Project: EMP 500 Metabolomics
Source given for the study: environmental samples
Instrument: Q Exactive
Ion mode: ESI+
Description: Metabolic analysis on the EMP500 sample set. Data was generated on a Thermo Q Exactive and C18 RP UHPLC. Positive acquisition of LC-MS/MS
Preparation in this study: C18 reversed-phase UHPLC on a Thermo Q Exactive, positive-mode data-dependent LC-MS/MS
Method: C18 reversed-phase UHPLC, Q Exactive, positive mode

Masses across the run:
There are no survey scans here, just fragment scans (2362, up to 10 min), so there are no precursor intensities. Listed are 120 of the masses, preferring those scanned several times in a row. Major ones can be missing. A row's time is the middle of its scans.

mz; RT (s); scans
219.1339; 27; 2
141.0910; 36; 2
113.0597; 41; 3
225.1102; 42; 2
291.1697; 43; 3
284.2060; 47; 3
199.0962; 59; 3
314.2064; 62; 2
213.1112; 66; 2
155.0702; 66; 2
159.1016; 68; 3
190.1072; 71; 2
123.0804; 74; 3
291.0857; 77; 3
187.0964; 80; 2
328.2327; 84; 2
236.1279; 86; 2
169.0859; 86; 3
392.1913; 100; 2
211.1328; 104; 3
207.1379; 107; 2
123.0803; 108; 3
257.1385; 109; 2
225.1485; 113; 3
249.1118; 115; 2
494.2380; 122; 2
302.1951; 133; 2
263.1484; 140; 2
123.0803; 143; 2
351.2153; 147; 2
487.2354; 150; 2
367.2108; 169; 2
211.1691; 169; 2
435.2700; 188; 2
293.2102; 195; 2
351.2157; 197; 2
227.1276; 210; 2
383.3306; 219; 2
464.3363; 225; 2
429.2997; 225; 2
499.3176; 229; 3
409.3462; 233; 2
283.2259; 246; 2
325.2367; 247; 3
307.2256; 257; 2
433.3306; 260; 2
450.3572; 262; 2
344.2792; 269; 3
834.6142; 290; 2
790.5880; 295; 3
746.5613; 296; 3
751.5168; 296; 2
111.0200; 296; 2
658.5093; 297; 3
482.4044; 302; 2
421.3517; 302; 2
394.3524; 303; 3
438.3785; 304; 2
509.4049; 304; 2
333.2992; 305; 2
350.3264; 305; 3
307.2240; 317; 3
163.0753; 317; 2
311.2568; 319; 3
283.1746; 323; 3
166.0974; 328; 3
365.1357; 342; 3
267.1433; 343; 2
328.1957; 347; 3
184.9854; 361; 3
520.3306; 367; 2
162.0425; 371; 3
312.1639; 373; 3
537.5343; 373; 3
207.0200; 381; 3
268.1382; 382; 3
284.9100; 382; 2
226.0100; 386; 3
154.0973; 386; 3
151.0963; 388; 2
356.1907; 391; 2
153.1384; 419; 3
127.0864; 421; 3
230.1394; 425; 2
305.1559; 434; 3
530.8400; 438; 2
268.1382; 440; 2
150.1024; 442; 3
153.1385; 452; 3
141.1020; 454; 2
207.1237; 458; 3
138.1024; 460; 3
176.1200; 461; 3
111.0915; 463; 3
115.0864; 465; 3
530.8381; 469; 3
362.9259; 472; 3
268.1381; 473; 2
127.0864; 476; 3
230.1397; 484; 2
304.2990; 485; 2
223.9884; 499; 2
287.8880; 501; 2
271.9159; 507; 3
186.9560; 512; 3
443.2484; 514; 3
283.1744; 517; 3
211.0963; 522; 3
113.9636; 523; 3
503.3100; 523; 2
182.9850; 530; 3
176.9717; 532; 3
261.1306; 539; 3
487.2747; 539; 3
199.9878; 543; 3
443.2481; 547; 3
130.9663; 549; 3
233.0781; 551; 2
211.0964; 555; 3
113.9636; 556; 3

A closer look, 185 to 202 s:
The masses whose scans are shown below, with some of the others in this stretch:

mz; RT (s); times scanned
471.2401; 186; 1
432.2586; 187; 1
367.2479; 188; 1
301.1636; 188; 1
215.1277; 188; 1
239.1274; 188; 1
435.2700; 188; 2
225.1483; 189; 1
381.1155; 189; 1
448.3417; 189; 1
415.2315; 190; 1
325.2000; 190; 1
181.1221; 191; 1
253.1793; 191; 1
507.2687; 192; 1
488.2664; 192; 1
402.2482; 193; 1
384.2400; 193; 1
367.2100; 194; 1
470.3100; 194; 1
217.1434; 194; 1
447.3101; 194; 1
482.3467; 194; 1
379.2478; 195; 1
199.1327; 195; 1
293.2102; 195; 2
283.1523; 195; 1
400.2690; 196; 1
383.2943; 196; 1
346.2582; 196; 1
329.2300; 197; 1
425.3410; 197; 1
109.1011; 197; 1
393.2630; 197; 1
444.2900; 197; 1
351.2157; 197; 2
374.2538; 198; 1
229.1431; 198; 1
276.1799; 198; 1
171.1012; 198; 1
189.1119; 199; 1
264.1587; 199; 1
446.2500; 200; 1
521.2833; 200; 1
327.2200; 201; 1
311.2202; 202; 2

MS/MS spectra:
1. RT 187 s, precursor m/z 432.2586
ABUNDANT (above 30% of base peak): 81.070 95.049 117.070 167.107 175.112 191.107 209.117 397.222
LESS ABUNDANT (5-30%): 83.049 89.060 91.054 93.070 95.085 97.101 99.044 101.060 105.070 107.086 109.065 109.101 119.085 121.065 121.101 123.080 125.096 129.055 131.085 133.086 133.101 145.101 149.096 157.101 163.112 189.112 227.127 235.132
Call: Ion C21H38NO8+, likely [M+NH4]+ of C21H34O8; structure open.
Peak formulas, by exact mass:
m/z 81.070 C6H9+
m/z 83.049 C5H7O+
m/z 89.060 C4H9O2+
m/z 91.054 C7H7+
m/z 93.070 C7H9+
m/z 95.049 C6H7O+
m/z 95.085 C7H11+
m/z 97.101 C7H13+
m/z 99.044 C5H7O2+
m/z 101.060 C5H9O2+
m/z 105.070 C8H9+
m/z 107.086 C8H11+
m/z 109.065 C7H9O+
m/z 109.101 C8H13+
m/z 117.070 C9H9+
m/z 119.085 C9H11+
m/z 121.065 C8H9O+
m/z 121.101 C9H13+
m/z 123.080 C8H11O+
m/z 125.096 C8H13O+
m/z 129.055 C6H9O3+
m/z 131.085 C10H11+
m/z 133.086 C6H13O3+
m/z 133.101 C10H13+
m/z 145.101 C11H13+
m/z 149.096 C10H13O+
m/z 157.101 C12H13+
m/z 163.112 C11H15O+
m/z 167.107 C10H15O2+
m/z 175.112 C12H15O+
m/z 189.112 C9H17O4+
m/z 191.107 C12H15O2+
m/z 209.117 C12H17O3+
m/z 227.127 C12H19O4+
m/z 235.132 C14H19O3+
m/z 397.222 C21H33O7+ loss of H2O + NH3

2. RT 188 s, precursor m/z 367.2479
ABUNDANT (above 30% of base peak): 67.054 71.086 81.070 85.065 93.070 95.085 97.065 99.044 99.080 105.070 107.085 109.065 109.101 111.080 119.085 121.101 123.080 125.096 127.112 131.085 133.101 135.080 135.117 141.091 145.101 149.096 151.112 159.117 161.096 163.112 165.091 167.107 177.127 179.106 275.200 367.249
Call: Ion C21H35O5+, likely [M+H]+ of C21H34O5; structure open.
Peak formulas, by exact mass:
m/z 67.054 C5H7+
m/z 71.086 C5H11+
m/z 81.070 C6H9+
m/z 85.065 C5H9O+
m/z 93.070 C7H9+
m/z 95.085 C7H11+
m/z 97.065 C6H9O+
m/z 99.044 C5H7O2+
m/z 99.080 C6H11O+
m/z 105.070 C8H9+
m/z 107.085 C8H11+
m/z 109.065 C7H9O+
m/z 109.101 C8H13+
m/z 111.080 C7H11O+
m/z 119.085 C9H11+
m/z 121.101 C9H13+
m/z 123.080 C8H11O+
m/z 125.096 C8H13O+
m/z 127.112 C8H15O+
m/z 131.085 C10H11+
m/z 133.101 C10H13+
m/z 135.080 C9H11O+
m/z 135.117 C10H15+
m/z 141.091 C8H13O2+
m/z 145.101 C11H13+
m/z 149.096 C10H13O+
m/z 151.112 C10H15O+
m/z 159.117 C12H15+
m/z 161.096 C11H13O+
m/z 163.112 C11H15O+
m/z 165.091 C10H13O2+
m/z 167.107 C10H15O2+
m/z 177.127 C12H17O+
m/z 179.106 C11H15O2+
m/z 275.200 C18H27O2+ loss of C3H8O3
m/z 367.249 C21H35O5+ precursor

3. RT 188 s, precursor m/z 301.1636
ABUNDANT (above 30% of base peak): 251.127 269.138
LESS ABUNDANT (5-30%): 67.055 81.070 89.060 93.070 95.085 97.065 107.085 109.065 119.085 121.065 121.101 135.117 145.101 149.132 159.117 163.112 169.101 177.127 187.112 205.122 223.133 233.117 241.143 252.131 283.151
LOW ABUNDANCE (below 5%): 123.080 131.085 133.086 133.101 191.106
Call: Ion C15H25O6+, likely [M+H]+ of C15H24O6; structure open.
Peak formulas, by exact mass:
m/z 67.055 C5H7+
m/z 81.070 C6H9+
m/z 89.060 C4H9O2+
m/z 93.070 C7H9+
m/z 95.085 C7H11+
m/z 97.065 C6H9O+
m/z 107.085 C8H11+
m/z 109.065 C7H9O+
m/z 119.085 C9H11+
m/z 121.065 C8H9O+
m/z 121.101 C9H13+
m/z 123.080 C8H11O+
m/z 131.085 C10H11+
m/z 133.086 C6H13O3+
m/z 133.101 C10H13+
m/z 135.117 C10H15+
m/z 145.101 C11H13+
m/z 149.132 C11H17+
m/z 159.117 C12H15+
m/z 163.112 C11H15O+
m/z 169.101 C13H13+
m/z 177.127 C12H17O+
m/z 187.112 C13H15O+
m/z 191.106 C12H15O2+
m/z 205.122 C13H17O2+
m/z 223.133 C13H19O3+ loss of C2H6O3
m/z 233.117 C14H17O3+
m/z 241.143 C13H21O4+ loss of C2H4O2
m/z 251.127 C14H19O4+
m/z 269.138 C14H21O5+ loss of CH4O

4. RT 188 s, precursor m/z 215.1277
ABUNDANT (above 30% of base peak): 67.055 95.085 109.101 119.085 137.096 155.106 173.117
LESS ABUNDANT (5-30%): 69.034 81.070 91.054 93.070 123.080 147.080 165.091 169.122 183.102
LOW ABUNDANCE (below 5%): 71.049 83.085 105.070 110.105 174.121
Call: Ion formula C11H19O4+; adduct and structure open.
Peak formulas, by exact mass:
m/z 67.055 C5H7+
m/z 69.034 C4H5O+
m/z 71.049 C4H7O+
m/z 81.070 C6H9+
m/z 83.085 C6H11+
m/z 91.054 C7H7+
m/z 93.070 C7H9+
m/z 95.085 C7H11+
m/z 105.070 C8H9+
m/z 109.101 C8H13+
m/z 119.085 C9H11+
m/z 123.080 C8H11O+ loss of C3H8O3
m/z 137.096 C9H13O+ loss of C2H6O3
m/z 147.080 C10H11O+
m/z 155.106 C9H15O2+ loss of C2H4O2
m/z 165.091 C10H13O2+
m/z 169.122 C10H17O2+ loss of CH2O2
m/z 173.117 C9H17O3+ loss of C2H2O
m/z 183.102 C10H15O3+ loss of CH4O

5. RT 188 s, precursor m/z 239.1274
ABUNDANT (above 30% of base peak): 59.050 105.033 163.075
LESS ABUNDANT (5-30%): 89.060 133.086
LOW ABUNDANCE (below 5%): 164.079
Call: Ion C13H19O4+, likely [M+H]+ of C13H18O4; structure open. Class: Benzene and substituted derivatives.
Peak formulas, by exact mass:
m/z 59.050 C3H7O+
m/z 89.060 C4H9O2+
m/z 105.033 C7H5O+
m/z 133.086 C6H13O3+
m/z 163.075 C10H11O2+ loss of C3H8O2
Chance of each structure for C13H18O4 [M+H]+:
1-(2-hydroxypropoxy)propan-2-yl benzoate, CC(O)COCC(C)OC(=O)c1ccccc1, p=0.10
something else, p=0.90

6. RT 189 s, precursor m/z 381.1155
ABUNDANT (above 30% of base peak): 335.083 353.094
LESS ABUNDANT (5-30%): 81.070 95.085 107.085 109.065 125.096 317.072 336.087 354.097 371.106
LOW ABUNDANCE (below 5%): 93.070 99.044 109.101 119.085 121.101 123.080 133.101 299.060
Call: Low-mass fragments fit 125.096 C8H13O+, 109.065 C7H9O+, 107.085 C8H11+, 95.085 C7H11+, 81.070 C6H9+.

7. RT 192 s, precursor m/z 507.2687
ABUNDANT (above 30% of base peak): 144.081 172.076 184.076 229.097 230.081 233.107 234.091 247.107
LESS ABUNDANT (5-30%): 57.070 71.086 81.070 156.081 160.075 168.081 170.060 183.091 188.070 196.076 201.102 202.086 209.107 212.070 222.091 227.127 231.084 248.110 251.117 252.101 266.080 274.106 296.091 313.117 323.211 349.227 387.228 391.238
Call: Low-mass fragments fit 156.081 C11H10N+, 144.081 C10H10N+, 81.070 C6H9+, 71.086 C5H11+, 57.070 C4H9+. Ranked ion formulas (unconfirmed): C26H39N2O8+, score 0.26.

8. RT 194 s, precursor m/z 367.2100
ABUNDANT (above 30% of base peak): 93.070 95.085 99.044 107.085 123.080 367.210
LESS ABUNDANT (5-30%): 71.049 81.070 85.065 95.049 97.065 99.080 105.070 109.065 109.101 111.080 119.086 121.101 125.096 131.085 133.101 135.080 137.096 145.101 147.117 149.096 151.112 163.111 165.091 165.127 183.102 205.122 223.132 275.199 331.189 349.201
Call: Tentative composition C20H31O6+.
Peak formulas, by exact mass:
m/z 71.049 C4H7O+
m/z 81.070 C6H9+
m/z 85.065 C5H9O+
m/z 93.070 C7H9+
m/z 95.049 C6H7O+
m/z 95.085 C7H11+
m/z 97.065 C6H9O+
m/z 99.044 C5H7O2+
m/z 99.080 C6H11O+
m/z 105.070 C8H9+
m/z 107.085 C8H11+
m/z 109.065 C7H9O+
m/z 109.101 C8H13+
m/z 111.080 C7H11O+
m/z 119.086 C9H11+
m/z 121.101 C9H13+
m/z 123.080 C8H11O+
m/z 125.096 C8H13O+
m/z 131.085 C10H11+
m/z 133.101 C10H13+
m/z 135.080 C9H11O+
m/z 137.096 C9H13O+
m/z 145.101 C11H13+
m/z 147.117 C11H15+
m/z 149.096 C10H13O+
m/z 151.112 C10H15O+
m/z 163.111 C11H15O+
m/z 165.091 C10H13O2+
m/z 165.127 C11H17O+
m/z 183.102 C10H15O3+
m/z 205.122 C13H17O2+
m/z 223.132 C13H19O3+
m/z 275.199 C18H27O2+ loss of C2H4O4
m/z 331.189 C20H27O4+ loss of 2 H2O
m/z 349.201 C20H29O5+ loss of H2O
m/z 367.210 C20H31O6+ precursor

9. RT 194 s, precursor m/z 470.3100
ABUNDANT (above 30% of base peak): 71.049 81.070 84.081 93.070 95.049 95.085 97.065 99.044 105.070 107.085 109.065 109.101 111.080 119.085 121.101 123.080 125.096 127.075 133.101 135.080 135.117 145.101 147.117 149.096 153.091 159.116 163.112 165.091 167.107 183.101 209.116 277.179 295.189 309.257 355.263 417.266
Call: Ion formula C25H44NO7+; adduct and structure open.
Peak formulas, by exact mass:
m/z 71.049 C4H7O+
m/z 81.070 C6H9+
m/z 93.070 C7H9+
m/z 95.049 C6H7O+
m/z 95.085 C7H11+
m/z 97.065 C6H9O+
m/z 99.044 C5H7O2+
m/z 105.070 C8H9+
m/z 107.085 C8H11+
m/z 109.065 C7H9O+
m/z 109.101 C8H13+
m/z 111.080 C7H11O+
m/z 119.085 C9H11+
m/z 121.101 C9H13+
m/z 123.080 C8H11O+
m/z 125.096 C8H13O+
m/z 127.075 C7H11O2+
m/z 133.101 C10H13+
m/z 135.080 C9H11O+
m/z 135.117 C10H15+
m/z 145.101 C11H13+
m/z 147.117 C11H15+
m/z 149.096 C10H13O+
m/z 153.091 C9H13O2+
m/z 159.116 C12H15+
m/z 163.112 C11H15O+
m/z 165.091 C10H13O2+
m/z 167.107 C10H15O2+
m/z 183.101 C10H15O3+
m/z 209.116 C12H17O3+
m/z 277.179 C17H25O3+
m/z 309.257 C23H33+
m/z 355.263 C24H35O2+

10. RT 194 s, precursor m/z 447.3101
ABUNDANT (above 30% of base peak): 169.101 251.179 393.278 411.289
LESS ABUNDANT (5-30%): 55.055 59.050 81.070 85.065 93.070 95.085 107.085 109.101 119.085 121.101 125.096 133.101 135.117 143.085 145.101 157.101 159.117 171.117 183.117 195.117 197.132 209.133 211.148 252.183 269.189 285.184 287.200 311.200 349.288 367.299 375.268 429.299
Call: Ion formula C27H43O5+; adduct and structure open.
Peak formulas, by exact mass:
m/z 55.055 C4H7+
m/z 59.050 C3H7O+
m/z 81.070 C6H9+
m/z 85.065 C5H9O+
m/z 93.070 C7H9+
m/z 95.085 C7H11+
m/z 107.085 C8H11+
m/z 109.101 C8H13+
m/z 119.085 C9H11+
m/z 121.101 C9H13+
m/z 125.096 C8H13O+
m/z 133.101 C10H13+
m/z 135.117 C10H15+
m/z 143.085 C11H11+
m/z 145.101 C11H13+
m/z 157.101 C12H13+
m/z 159.117 C12H15+
m/z 169.101 C13H13+
m/z 171.117 C13H15+
m/z 183.117 C14H15+
m/z 195.117 C15H15+
m/z 197.132 C15H17+
m/z 209.133 C16H17+
m/z 211.148 C16H19+
m/z 269.189 C19H25O+
m/z 285.184 C19H25O2+
m/z 287.200 C19H27O2+
m/z 349.288 C26H37+
m/z 367.299 C26H39O+ loss of CH4O4
m/z 375.268 C27H35O+
m/z 393.278 C27H37O2+ loss of 3 H2O
m/z 411.289 C27H39O3+ loss of 2 H2O
m/z 429.299 C27H41O4+ loss of H2O

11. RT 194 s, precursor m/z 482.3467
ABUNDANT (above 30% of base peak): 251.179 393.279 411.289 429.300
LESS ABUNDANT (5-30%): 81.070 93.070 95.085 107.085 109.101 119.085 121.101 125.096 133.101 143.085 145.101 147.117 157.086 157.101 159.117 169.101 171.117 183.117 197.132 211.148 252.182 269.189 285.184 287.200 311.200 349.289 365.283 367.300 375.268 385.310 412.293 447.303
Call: Ion C27H48NO6+, likely [M+NH4]+ of C27H44O6; structure open.
Peak formulas, by exact mass:
m/z 81.070 C6H9+
m/z 93.070 C7H9+
m/z 95.085 C7H11+
m/z 107.085 C8H11+
m/z 109.101 C8H13+
m/z 119.085 C9H11+
m/z 121.101 C9H13+
m/z 125.096 C8H13O+
m/z 133.101 C10H13+
m/z 143.085 C11H11+
m/z 145.101 C11H13+
m/z 147.117 C11H15+
m/z 157.086 C8H13O3+
m/z 157.101 C12H13+
m/z 159.117 C12H15+
m/z 169.101 C13H13+
m/z 171.117 C13H15+
m/z 183.117 C14H15+
m/z 197.132 C15H17+
m/z 211.148 C16H19+
m/z 251.179 C19H23+
m/z 349.289 C26H37+
m/z 365.283 C26H37O+
m/z 367.300 C26H39O+
m/z 385.310 C26H41O2+
m/z 393.279 C27H37O2+
m/z 411.289 C27H39O3+
m/z 429.300 C27H41O4+ loss of 2 H2O + NH3

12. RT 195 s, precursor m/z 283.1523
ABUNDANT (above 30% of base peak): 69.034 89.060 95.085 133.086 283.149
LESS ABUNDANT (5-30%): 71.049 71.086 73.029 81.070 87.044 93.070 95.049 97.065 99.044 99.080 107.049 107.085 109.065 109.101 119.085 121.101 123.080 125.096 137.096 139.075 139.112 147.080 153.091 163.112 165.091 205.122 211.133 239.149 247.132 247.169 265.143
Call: Ion C15H23O5+, likely [M+H]+ of C15H22O5; structure open.
Peak formulas, by exact mass:
m/z 69.034 C4H5O+
m/z 71.049 C4H7O+
m/z 71.086 C5H11+
m/z 73.029 C3H5O2+
m/z 81.070 C6H9+
m/z 87.044 C4H7O2+
m/z 89.060 C4H9O2+
m/z 93.070 C7H9+
m/z 95.049 C6H7O+
m/z 95.085 C7H11+
m/z 97.065 C6H9O+
m/z 99.044 C5H7O2+
m/z 99.080 C6H11O+
m/z 107.049 C7H7O+
m/z 107.085 C8H11+
m/z 109.065 C7H9O+
m/z 109.101 C8H13+
m/z 119.085 C9H11+
m/z 121.101 C9H13+
m/z 123.080 C8H11O+
m/z 125.096 C8H13O+
m/z 133.086 C6H13O3+
m/z 137.096 C9H13O+
m/z 139.075 C8H11O2+
m/z 139.112 C9H15O+
m/z 147.080 C10H11O+
m/z 153.091 C9H13O2+
m/z 163.112 C11H15O+
m/z 165.091 C10H13O2+
m/z 205.122 C13H17O2+ loss of C2H6O3
m/z 211.133 C12H19O3+ loss of C3H4O2
m/z 247.132 C15H19O3+ loss of 2 H2O
m/z 265.143 C15H21O4+ loss of H2O

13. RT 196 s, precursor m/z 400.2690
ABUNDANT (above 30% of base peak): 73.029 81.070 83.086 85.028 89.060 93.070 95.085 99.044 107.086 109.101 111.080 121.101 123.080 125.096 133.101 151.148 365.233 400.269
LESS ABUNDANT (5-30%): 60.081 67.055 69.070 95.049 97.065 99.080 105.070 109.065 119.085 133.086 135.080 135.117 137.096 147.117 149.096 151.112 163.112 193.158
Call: Lipid: CAR 14:2;O2 (C21H37NO6, [M+H]+).
Peak formulas, by exact mass:
m/z 60.081 C3H10N+
m/z 67.055 C5H7+
m/z 69.070 C5H9+
m/z 73.029 C3H5O2+
m/z 81.070 C6H9+
m/z 83.086 C6H11+
m/z 85.028 C4H5O2+
m/z 93.070 C7H9+
m/z 95.049 C6H7O+
m/z 95.085 C7H11+
m/z 97.065 C6H9O+
m/z 99.044 C5H7O2+
m/z 99.080 C6H11O+
m/z 105.070 C8H9+
m/z 107.086 C8H11+
m/z 109.065 C7H9O+
m/z 109.101 C8H13+
m/z 111.080 C7H11O+
m/z 119.085 C9H11+
m/z 121.101 C9H13+
m/z 123.080 C8H11O+
m/z 125.096 C8H13O+
m/z 133.101 C10H13+
m/z 135.080 C9H11O+
m/z 135.117 C10H15+
m/z 137.096 C9H13O+
m/z 147.117 C11H15+
m/z 149.096 C10H13O+
m/z 151.112 C10H15O+
m/z 151.148 C11H19+
m/z 163.112 C11H15O+
m/z 193.158 C13H21O+
m/z 365.233 C21H33O5+ loss of H2O + NH3
m/z 400.269 C21H38NO6+ precursor

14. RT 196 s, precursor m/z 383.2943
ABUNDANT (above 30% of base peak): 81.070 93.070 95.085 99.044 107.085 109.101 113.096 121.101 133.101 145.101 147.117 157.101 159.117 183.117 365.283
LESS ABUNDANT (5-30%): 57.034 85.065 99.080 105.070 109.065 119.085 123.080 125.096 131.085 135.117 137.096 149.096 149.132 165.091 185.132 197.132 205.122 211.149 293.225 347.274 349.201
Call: Ion formula C26H39O2+; adduct and structure open.
Peak formulas, by exact mass:
m/z 57.034 C3H5O+
m/z 81.070 C6H9+
m/z 85.065 C5H9O+
m/z 93.070 C7H9+
m/z 95.085 C7H11+
m/z 99.044 C5H7O2+
m/z 99.080 C6H11O+
m/z 105.070 C8H9+
m/z 107.085 C8H11+
m/z 109.065 C7H9O+
m/z 109.101 C8H13+
m/z 113.096 C7H13O+
m/z 119.085 C9H11+
m/z 121.101 C9H13+
m/z 123.080 C8H11O+
m/z 125.096 C8H13O+
m/z 131.085 C10H11+
m/z 133.101 C10H13+
m/z 135.117 C10H15+
m/z 137.096 C9H13O+
m/z 145.101 C11H13+
m/z 147.117 C11H15+
m/z 149.096 C10H13O+
m/z 149.132 C11H17+
m/z 157.101 C12H13+
m/z 159.117 C12H15+
m/z 165.091 C10H13O2+
m/z 183.117 C14H15+
m/z 185.132 C14H17+
m/z 197.132 C15H17+
m/z 205.122 C13H17O2+
m/z 211.149 C16H19+
m/z 293.225 C22H29+ loss of C4H10O2
m/z 347.274 C26H35+ loss of 2 H2O
m/z 365.283 C26H37O+ loss of H2O

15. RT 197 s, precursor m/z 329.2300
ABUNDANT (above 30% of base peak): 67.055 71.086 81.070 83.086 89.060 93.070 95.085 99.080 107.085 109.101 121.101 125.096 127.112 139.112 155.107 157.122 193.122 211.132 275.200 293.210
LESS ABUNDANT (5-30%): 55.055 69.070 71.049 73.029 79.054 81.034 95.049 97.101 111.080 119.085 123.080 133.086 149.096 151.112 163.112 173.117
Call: Ion C18H33O5+, likely [M+H]+ of C18H32O5; structure open.
Peak formulas, by exact mass:
m/z 55.055 C4H7+
m/z 67.055 C5H7+
m/z 69.070 C5H9+
m/z 71.049 C4H7O+
m/z 71.086 C5H11+
m/z 73.029 C3H5O2+
m/z 79.054 C6H7+
m/z 81.034 C5H5O+
m/z 81.070 C6H9+
m/z 83.086 C6H11+
m/z 93.070 C7H9+
m/z 95.049 C6H7O+
m/z 95.085 C7H11+
m/z 97.101 C7H13+
m/z 99.080 C6H11O+
m/z 107.085 C8H11+
m/z 109.101 C8H13+
m/z 111.080 C7H11O+
m/z 119.085 C9H11+
m/z 121.101 C9H13+
m/z 123.080 C8H11O+
m/z 125.096 C8H13O+
m/z 127.112 C8H15O+
m/z 139.112 C9H15O+
m/z 149.096 C10H13O+
m/z 151.112 C10H15O+
m/z 155.107 C9H15O2+
m/z 157.122 C9H17O2+
m/z 163.112 C11H15O+
m/z 173.117 C9H17O3+
m/z 211.132 C12H19O3+
m/z 275.200 C18H27O2+ loss of 3 H2O
m/z 293.210 C18H29O3+ loss of 2 H2O

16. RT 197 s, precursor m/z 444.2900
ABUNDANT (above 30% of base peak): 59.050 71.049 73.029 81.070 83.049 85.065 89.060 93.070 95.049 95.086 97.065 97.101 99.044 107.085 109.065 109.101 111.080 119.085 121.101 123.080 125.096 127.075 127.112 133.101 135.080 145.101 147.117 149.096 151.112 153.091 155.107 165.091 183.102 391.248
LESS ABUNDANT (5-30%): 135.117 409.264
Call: Low-mass fragments fit 155.107 C9H15O2+, 151.112 C10H15O+, 149.096 C10H13O+, 147.117 C11H15+, 145.101 C11H13+, 135.117 C10H15+, 135.080 C9H11O+, 133.101 C10H13+, 127.112 C8H15O+, 127.075 C7H11O2+, 125.096 C8H13O+, 123.080 C8H11O+, 121.101 C9H13+, 119.085 C9H11+, 111.080 C7H11O+, 109.101 C8H13+, 109.065 C7H9O+, 107.085 C8H11+, 99.044 C5H7O2+, 97.101 C7H13+, 97.065 C6H9O+, 95.086 C7H11+, 95.049 C6H7O+, 93.070 C7H9+, 89.060 C4H9O2+, 85.065 C5H9O+, 83.049 C5H7O+, 81.070 C6H9+, 73.029 C3H5O2+, 71.049 C4H7O+, 59.050 C3H7O+. Often a marker: 89.060 (polyethylene glycol unit); isomers are possible.

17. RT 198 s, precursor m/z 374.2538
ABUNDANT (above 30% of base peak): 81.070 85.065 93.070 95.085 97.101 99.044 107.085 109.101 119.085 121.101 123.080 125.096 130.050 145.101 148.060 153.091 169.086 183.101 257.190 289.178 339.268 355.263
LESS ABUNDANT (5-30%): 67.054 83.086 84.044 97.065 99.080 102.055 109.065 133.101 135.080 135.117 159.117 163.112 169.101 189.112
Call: Tentative composition C19H36NO6+.
Peak formulas, by exact mass:
m/z 67.054 C5H7+
m/z 81.070 C6H9+
m/z 83.086 C6H11+
m/z 84.044 C4H6NO+
m/z 85.065 C5H9O+
m/z 93.070 C7H9+
m/z 95.085 C7H11+
m/z 97.065 C6H9O+
m/z 97.101 C7H13+
m/z 99.044 C5H7O2+
m/z 99.080 C6H11O+
m/z 102.055 C4H8NO2+
m/z 107.085 C8H11+
m/z 109.065 C7H9O+
m/z 109.101 C8H13+
m/z 119.085 C9H11+
m/z 121.101 C9H13+
m/z 123.080 C8H11O+
m/z 125.096 C8H13O+
m/z 130.050 C5H8NO3+
m/z 133.101 C10H13+
m/z 135.080 C9H11O+
m/z 135.117 C10H15+
m/z 145.101 C11H13+
m/z 148.060 C5H10NO4+
m/z 153.091 C9H13O2+
m/z 159.117 C12H15+
m/z 163.112 C11H15O+
m/z 169.086 C9H13O3+
m/z 169.101 C13H13+
m/z 183.101 C10H15O3+
m/z 189.112 C9H17O4+
m/z 257.190 C18H25O+

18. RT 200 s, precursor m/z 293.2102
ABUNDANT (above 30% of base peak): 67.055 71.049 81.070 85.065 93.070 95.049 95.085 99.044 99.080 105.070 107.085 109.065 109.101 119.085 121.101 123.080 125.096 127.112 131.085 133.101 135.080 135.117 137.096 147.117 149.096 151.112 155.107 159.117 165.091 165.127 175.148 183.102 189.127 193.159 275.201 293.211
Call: Ion formula C18H29O3+; adduct and structure open.
Peak formulas, by exact mass:
m/z 67.055 C5H7+
m/z 71.049 C4H7O+
m/z 81.070 C6H9+
m/z 85.065 C5H9O+
m/z 93.070 C7H9+
m/z 95.049 C6H7O+
m/z 95.085 C7H11+
m/z 99.044 C5H7O2+
m/z 99.080 C6H11O+
m/z 105.070 C8H9+
m/z 107.085 C8H11+
m/z 109.065 C7H9O+
m/z 109.101 C8H13+
m/z 119.085 C9H11+
m/z 121.101 C9H13+
m/z 123.080 C8H11O+
m/z 125.096 C8H13O+
m/z 127.112 C8H15O+
m/z 131.085 C10H11+
m/z 133.101 C10H13+
m/z 135.080 C9H11O+
m/z 135.117 C10H15+
m/z 137.096 C9H13O+
m/z 147.117 C11H15+
m/z 149.096 C10H13O+
m/z 151.112 C10H15O+
m/z 155.107 C9H15O2+
m/z 159.117 C12H15+
m/z 165.091 C10H13O2+
m/z 165.127 C11H17O+
m/z 175.148 C13H19+
m/z 183.102 C10H15O3+
m/z 189.127 C13H17O+
m/z 193.159 C13H21O+
m/z 275.201 C18H27O2+ loss of H2O
m/z 293.211 C18H29O3+ precursor

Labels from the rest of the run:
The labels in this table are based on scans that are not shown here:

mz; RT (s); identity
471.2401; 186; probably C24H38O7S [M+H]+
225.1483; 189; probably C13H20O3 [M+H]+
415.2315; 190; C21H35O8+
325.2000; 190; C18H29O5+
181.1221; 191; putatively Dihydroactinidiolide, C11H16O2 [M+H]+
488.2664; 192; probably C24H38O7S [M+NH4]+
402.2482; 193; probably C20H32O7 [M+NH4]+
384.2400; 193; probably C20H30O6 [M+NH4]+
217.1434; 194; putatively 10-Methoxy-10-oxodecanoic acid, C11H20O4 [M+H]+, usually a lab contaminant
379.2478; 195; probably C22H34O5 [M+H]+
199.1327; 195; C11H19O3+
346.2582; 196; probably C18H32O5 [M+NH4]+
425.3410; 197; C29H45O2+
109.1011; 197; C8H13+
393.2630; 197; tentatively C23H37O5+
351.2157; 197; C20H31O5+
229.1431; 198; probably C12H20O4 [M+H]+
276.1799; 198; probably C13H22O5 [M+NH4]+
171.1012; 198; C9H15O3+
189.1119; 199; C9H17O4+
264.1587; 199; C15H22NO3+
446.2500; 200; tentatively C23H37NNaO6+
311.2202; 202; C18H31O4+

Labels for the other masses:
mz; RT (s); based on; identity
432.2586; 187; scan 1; probably C21H34O8 [M+NH4]+
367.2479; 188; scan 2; probably C21H34O5 [M+H]+
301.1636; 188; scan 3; probably C15H24O6 [M+H]+
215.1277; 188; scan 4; C11H19O4+
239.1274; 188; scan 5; probably C13H18O4 [M+H]+
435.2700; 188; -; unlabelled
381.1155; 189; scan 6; unlabelled
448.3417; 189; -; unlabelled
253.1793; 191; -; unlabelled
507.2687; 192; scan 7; unlabelled
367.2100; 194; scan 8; tentatively C20H31O6+
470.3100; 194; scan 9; C25H44NO7+
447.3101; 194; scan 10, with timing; probably [M+H-H2O]+ of the molecule that gives 482.3467 (C27H44O6)
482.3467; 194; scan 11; probably C27H44O6 [M+NH4]+
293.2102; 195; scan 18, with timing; probably [M+H-2H2O]+ of the molecule that gives 346.2582 (C18H32O5)
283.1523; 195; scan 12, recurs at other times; probably C15H22O5 [M+H]+ (perhaps background, or a peak's tail)
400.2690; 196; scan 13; CAR 14:2;O2, C21H37NO6 [M+H]+
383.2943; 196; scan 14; C26H39O2+
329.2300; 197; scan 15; probably C18H32O5 [M+H]+
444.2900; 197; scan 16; unlabelled
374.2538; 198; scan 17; tentatively C19H36NO6+
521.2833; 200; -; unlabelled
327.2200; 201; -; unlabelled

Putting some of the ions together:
- At 194 s, 2 masses probably come from one molecule, C27H44O6: 482.3467 [M+NH4]+ and 447.3101 [M+H-H2O]+.
- At 196 s, 2 masses probably come from one molecule, C18H32O5: 346.2582 [M+NH4]+ and 293.2102 [M+H-2H2O]+.